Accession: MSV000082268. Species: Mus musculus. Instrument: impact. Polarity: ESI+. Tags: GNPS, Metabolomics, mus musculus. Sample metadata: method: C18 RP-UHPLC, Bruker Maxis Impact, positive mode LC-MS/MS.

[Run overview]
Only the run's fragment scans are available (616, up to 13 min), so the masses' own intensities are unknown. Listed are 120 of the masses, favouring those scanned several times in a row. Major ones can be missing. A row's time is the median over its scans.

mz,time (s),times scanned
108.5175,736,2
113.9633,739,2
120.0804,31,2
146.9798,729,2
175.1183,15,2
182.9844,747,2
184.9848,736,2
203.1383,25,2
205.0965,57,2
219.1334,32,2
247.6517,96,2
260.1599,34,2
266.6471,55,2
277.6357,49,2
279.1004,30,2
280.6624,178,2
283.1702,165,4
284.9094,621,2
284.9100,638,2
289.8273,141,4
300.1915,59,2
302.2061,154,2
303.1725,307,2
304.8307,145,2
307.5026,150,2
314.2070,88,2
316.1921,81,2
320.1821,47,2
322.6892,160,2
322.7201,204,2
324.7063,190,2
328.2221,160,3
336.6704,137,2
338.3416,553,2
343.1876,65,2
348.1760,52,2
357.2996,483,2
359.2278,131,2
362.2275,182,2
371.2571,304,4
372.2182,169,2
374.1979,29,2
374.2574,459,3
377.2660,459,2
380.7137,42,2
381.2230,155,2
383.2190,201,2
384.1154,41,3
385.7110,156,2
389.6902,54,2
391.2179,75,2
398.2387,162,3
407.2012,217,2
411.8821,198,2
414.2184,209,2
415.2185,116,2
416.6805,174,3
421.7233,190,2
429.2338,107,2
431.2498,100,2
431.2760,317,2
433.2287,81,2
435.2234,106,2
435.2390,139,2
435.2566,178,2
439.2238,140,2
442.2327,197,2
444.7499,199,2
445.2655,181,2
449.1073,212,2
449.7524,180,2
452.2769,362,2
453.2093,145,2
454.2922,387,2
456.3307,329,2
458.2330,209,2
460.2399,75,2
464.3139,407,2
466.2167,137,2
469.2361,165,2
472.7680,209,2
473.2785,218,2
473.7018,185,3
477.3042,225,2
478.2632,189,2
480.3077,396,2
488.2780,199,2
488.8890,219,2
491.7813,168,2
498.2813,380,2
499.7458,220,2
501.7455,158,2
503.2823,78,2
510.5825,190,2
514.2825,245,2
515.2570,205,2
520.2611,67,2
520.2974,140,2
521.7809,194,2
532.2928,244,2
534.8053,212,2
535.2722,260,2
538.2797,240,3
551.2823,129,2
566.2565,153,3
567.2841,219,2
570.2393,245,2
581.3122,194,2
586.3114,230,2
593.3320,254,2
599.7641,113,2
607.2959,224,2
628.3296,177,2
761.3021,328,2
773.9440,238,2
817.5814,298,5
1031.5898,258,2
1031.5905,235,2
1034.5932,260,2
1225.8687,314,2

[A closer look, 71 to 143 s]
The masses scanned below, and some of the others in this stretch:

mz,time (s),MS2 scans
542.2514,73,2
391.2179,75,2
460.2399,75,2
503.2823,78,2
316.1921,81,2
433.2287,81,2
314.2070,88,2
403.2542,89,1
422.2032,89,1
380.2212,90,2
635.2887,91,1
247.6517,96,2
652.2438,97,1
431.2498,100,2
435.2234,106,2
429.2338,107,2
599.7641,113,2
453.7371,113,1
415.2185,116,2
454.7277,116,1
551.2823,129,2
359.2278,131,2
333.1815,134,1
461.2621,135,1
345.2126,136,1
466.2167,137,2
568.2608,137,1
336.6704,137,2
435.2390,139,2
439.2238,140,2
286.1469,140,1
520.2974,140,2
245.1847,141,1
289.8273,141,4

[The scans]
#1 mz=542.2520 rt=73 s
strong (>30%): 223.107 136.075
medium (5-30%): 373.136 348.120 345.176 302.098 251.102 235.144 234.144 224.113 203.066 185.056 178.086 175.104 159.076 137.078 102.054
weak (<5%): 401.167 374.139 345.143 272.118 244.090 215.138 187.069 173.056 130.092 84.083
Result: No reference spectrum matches. No confident formula. Small ions: 159.076 C6H11N2O3+, 136.075 C8H10NO+, 102.054 C4H8NO2+. Possible markers: 136.075 (tyrosine immonium).

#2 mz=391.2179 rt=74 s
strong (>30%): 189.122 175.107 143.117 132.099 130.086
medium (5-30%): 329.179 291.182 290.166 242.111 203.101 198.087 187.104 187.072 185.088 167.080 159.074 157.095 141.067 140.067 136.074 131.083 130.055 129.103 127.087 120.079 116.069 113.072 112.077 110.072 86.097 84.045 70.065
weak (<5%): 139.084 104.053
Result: Ion formula probably C16H31N4O7+.
Peaks:
- 291.182 C15H23N4O2+
- 242.111 C10H16N3O4+
- 203.101 C8H15N2O4+
- 198.087 C8H12N3O3+
- 189.122 C8H17N2O3+
- 167.080 C8H11N2O2+
- 157.095 C7H13N2O2+
- 143.117 C7H15N2O+
- 136.074 C6H8N4+•
- 130.086 C6H12NO2+
- 116.069 C5H10NO2+
- 86.097 C5H12N+
- 70.065 C4H8N+
Structure candidates for C16H30N4O7 [M+H]+, most likely first:
- CC(C)CC(NC(=O)CNC(=O)C(NC(=O)C(N)C(C)O)C(C)O)C(=O)O (in silico) (8%)
- CCC(C)C(NC(=O)CNC(=O)C(NC(=O)C(N)C(C)O)C(C)O)C(=O)O (in silico) (5%)
- none of these (87%)

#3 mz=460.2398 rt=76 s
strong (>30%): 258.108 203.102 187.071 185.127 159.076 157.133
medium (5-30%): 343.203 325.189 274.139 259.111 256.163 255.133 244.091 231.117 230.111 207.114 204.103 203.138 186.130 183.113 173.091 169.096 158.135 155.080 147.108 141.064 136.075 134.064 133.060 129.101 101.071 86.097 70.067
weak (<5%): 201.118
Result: Ion C19H34N5O8+, likely [M+H]+ of C19H33N5O8; structure open.
Peaks:
- 274.139 C11H20N3O5+
- 258.108 C10H16N3O5+
- 256.163 C12H22N3O3+
- 255.133 C12H19N2O4+
- 244.091 C9H14N3O5+
- 230.111 C9H16N3O4+
- 203.138 C9H19N2O3+
- 203.102 C8H15N2O4+
- 187.071 C7H11N2O4+
- 185.127 C9H17N2O2+
- 173.091 C7H13N2O3+
- 169.096 C8H13N2O2+
- 159.076 C6H11N2O3+
- 157.133 C8H17N2O+
- 136.075 C8H10NO+
- 133.060 C4H9N2O3+
- 101.071 C4H9N2O+
- 86.097 C5H12N+

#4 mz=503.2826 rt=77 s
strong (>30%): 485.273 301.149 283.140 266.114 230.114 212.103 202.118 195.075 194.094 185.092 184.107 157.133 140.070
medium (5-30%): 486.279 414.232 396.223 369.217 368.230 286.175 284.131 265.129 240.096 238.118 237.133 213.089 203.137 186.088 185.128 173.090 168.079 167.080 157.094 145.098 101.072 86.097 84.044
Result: Ion C21H39N6O8+, likely [M+H]+ of C21H38N6O8; structure open.
Peaks:
- 414.232 C18H32N5O6+ (C3H7NO2 lost)
- 396.223 C18H30N5O5+
- 301.149 C12H21N4O5+
- 286.175 C13H24N3O4+
- 265.129 C12H17N4O3+
- 238.118 C11H16N3O3+
- 213.089 C14H13O2+
- 212.103 C9H14N3O3+
- 203.137 C9H19N2O3+
- 202.118 C8H16N3O3+
- 195.075 C9H11N2O3+
- 194.094 C11H14O3+•
- 185.128 C9H17N2O2+
- 185.092 C8H13N2O3+
- 184.107 C8H14N3O2+
- 167.080 C8H11N2O2+
- 157.133 C8H17N2O+
- 140.070 C7H10NO2+
- 84.044 C4H6NO+
Structure candidates for C21H38N6O8 [M+H]+, most likely first:
- CC(C)CC(NC(=O)C(C)NC(=O)C(NC(=O)C(N)CCC(N)=O)C(C)O)C(=O)NC(C)C(=O)O (in silico) (13%)
- none of these (87%)

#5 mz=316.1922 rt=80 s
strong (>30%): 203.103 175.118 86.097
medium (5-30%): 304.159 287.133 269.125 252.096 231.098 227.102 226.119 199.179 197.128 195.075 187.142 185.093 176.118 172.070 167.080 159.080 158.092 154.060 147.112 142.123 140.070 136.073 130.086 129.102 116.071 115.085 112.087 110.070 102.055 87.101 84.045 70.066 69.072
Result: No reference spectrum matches. No confident formula. Small ions: 130.086 C6H12NO2+, 116.071 C5H10NO2+, 115.085 C5H11N2O+, 110.070 C5H8N3+, 102.055 C4H8NO2+, 86.097 C5H12N+. Possible markers: 86.097 (leucine or isoleucine immonium).

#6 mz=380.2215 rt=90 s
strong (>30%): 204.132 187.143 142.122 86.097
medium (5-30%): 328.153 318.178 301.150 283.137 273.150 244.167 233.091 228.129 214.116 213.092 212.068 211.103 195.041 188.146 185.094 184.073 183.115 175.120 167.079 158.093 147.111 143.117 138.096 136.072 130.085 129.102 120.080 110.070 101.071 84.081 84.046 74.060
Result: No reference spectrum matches. No confident formula. Small ions: 142.122 C8H16NO+, 110.070 C5H8N3+, 101.071 C4H9N2O+, 84.081 C5H10N+, 74.060 C3H8NO+. Possible markers: 110.070 (histidine immonium), 84.081 (lysine or pipecolate immonium).

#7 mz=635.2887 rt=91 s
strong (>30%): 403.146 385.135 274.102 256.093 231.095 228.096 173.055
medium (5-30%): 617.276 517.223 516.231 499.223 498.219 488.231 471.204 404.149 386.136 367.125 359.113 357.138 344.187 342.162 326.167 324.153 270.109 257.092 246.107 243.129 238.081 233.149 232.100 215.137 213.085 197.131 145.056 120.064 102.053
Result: Ion C25H43N6O13+, likely [M+H]+ of C25H42N6O13; structure open. Class: Polypeptides.
Peaks:
- 617.276 C25H41N6O12+ (H2O lost)
- 498.219 C21H32N5O9+
- 385.135 C15H21N4O8+
- 359.113 C8H19N6O10+
- 324.153 C15H22N3O5+
- 274.102 C10H16N3O6+
- 257.092 C14H13N2O3+
- 246.107 C9H16N3O5+
- 243.129 C6H19N4O6+
- 238.081 C10H12N3O4+
- 233.149 C10H21N2O4+
- 228.096 C9H14N3O4+
- 215.137 C10H19N2O3+
- 213.085 C9H13N2O4+
- 197.131 C15H17+
- 173.055 C6H9N2O4+
- 120.064 C4H10NO3+

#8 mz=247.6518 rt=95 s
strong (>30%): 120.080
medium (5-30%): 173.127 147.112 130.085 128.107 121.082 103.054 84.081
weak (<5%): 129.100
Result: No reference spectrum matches. No confident formula.

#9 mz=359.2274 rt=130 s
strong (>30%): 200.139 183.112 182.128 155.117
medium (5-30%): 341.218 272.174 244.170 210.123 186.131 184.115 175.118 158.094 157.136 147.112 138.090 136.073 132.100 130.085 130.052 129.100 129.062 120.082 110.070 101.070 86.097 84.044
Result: [M+H]+ of C16H30N4O5; a weak lead is Gln-Val-Leu, CC(C)CC(NC(=O)C(NC(=O)C(N)CCC(N)=O)C(C)C)C(=O)O or something close to it.
Peaks:
- 341.218 C16H29N4O4+ (H2O lost)
- 210.123 C10H16N3O2+
- 200.139 C9H18N3O2+
- 183.112 C9H15N2O2+
- 182.128 C9H16N3O+
- 155.117 C8H15N2O+
- 138.090 C6H10N4+•
- 132.100 C6H14NO2+
- 110.070 C5H8N3+
- 101.070 C4H9N2O+
- 86.097 C5H12N+
- 84.044 C4H6NO+
Structure candidates for C16H30N4O5 [M+H]+, most likely first:
- Gln-Val-Leu, CC(C)CC(NC(=O)C(NC(=O)C(N)CCC(N)=O)C(C)C)C(=O)O (37%)
- Gln-Val-Ile, CCC(C)C(NC(=O)C(NC(=O)C(N)CCC(N)=O)C(C)C)C(=O)O (11%)
- none of these (52%)

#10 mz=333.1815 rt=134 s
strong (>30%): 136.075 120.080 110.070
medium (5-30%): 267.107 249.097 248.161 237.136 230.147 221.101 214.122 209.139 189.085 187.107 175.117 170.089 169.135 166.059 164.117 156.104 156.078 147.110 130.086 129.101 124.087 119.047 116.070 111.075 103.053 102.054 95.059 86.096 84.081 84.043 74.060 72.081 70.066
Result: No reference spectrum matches. No confident formula. Small ions: 164.117 C9H14N3+, 136.075 C8H10NO+, 130.086 C6H12NO2+, 116.070 C5H10NO2+, 110.070 C5H8N3+, 103.053 C8H7+, 102.054 C4H8NO2+, 86.096 C5H12N+, 84.081 C5H10N+, 74.060 C3H8NO+, 72.081 C4H10N+. Possible markers: 136.075 (tyrosine immonium), 110.070 (histidine immonium), 86.096 (leucine or isoleucine immonium).

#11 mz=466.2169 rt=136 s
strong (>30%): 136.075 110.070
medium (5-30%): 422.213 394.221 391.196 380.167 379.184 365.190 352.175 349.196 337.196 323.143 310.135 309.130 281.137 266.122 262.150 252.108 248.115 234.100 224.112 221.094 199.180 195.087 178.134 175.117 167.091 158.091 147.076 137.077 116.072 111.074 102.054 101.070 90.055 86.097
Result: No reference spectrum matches. No confident formula. Small ions: 158.091 C6H12N3O2+, 147.076 C5H11N2O3+, 110.070 C5H8N3+, 102.054 C4H8NO2+, 101.070 C4H9N2O+, 90.055 C3H8NO2+. Possible markers: 110.070 (histidine immonium).

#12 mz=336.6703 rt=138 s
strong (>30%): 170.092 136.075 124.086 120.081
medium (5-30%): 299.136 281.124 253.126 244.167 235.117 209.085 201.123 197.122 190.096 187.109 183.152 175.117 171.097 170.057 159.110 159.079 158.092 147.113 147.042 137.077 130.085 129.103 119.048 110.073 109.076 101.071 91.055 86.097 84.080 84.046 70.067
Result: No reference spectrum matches. No confident formula. Small ions: 124.086 C6H10N3+, 101.071 C4H9N2O+, 91.055 C7H7+, 84.080 C5H10N+. Possible markers: 91.055 (benzyl or tropylium).

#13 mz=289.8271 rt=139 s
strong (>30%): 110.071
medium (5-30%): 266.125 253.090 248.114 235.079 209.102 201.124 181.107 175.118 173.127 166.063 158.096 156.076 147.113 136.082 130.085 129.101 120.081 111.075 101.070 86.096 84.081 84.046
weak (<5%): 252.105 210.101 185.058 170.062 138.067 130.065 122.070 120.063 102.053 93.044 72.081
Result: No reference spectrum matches. No confident formula. Small ions: 86.096 C5H12N+, 84.081 C5H10N+. Possible markers: 86.096 (leucine or isoleucine immonium), 84.081 (lysine or pipecolate immonium).

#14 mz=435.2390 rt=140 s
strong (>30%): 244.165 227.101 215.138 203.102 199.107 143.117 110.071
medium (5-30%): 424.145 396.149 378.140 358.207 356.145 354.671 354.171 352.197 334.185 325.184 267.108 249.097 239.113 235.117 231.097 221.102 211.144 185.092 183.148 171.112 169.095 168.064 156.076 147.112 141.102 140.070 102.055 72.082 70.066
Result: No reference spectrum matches. No confident formula. Small ions: 141.102 C7H13N2O+, 140.070 C7H10NO2+, 102.055 C4H8NO2+.

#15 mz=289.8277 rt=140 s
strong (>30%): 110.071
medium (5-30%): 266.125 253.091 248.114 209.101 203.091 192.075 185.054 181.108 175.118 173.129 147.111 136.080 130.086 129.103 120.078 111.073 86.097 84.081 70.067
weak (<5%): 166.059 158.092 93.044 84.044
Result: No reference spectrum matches. No confident formula. Small ions: 84.081 C5H10N+. Possible markers: 84.081 (lysine or pipecolate immonium).

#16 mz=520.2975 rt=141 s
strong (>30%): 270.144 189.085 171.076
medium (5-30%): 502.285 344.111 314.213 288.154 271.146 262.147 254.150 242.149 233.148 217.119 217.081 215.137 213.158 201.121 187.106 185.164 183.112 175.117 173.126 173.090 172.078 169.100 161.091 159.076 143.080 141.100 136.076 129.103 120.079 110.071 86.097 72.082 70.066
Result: [M+H]+ of C22H41N5O9; a weak lead is Seryl-Threonyl-Valyl-Leucyl-Threonine, CC(C)CC(NC(=O)C(NC(=O)C(NC(=O)C(N)CO)C(C)O)C(C)C)C(=O)NC(C(=O)O)C(C)O or something close to it.
Peaks:
- 502.285 C22H40N5O8+ (H2O lost)
- 288.154 C12H22N3O5+
- 270.144 C12H20N3O4+
- 254.150 C12H20N3O3+
- 242.149 C11H20N3O3+
- 233.148 C10H21N2O4+
- 217.081 C8H13N2O5+
- 213.158 C11H21N2O2+
- 189.085 C7H13N2O4+
- 187.106 C8H15N2O3+
- 185.164 C10H21N2O+
- 183.112 C9H15N2O2+
- 173.090 C7H13N2O3+
- 171.076 C7H11N2O3+
- 169.100 C13H13+
- 161.091 C6H13N2O3+
- 159.076 C6H11N2O3+
- 143.080 C6H11N2O2+
- 110.071 C5H8N3+
- 86.097 C5H12N+
- 70.066 C4H8N+
Structure candidates for C22H41N5O9 [M+H]+, most likely first:
- Seryl-Threonyl-Valyl-Leucyl-Threonine, CC(C)CC(NC(=O)C(NC(=O)C(NC(=O)C(N)CO)C(C)O)C(C)C)C(=O)NC(C(=O)O)C(C)O (18%)
- none of these (82%)

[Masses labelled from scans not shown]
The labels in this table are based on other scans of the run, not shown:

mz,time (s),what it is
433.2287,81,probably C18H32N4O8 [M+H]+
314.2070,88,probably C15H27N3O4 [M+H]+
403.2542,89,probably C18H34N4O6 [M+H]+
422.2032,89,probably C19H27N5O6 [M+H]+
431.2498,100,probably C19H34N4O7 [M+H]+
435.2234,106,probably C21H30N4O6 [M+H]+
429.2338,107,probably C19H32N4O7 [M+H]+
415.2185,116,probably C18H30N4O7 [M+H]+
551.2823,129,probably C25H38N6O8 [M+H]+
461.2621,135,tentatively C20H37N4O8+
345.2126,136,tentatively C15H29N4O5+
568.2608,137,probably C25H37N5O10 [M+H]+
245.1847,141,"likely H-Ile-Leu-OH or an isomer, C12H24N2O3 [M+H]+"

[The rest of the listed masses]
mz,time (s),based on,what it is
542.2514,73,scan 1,not assigned
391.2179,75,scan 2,tentatively C16H31N4O7+
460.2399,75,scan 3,probably C19H33N5O8 [M+H]+
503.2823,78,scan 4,probably C21H38N6O8 [M+H]+
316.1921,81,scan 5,not assigned
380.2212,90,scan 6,not assigned
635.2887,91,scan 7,probably C25H42N6O13 [M+H]+
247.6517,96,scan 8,not assigned
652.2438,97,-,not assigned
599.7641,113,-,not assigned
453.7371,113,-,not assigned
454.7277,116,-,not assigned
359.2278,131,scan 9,"tentatively Gln-Val-Leu or an isomer, C16H30N4O5 [M+H]+"
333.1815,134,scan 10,not assigned
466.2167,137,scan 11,not assigned
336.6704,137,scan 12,not assigned
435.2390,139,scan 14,not assigned
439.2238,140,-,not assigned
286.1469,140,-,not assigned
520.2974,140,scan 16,"tentatively Seryl-Threonyl-Valyl-Leucyl-Threonine or an isomer, C22H41N5O9 [M+H]+"
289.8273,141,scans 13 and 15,not assigned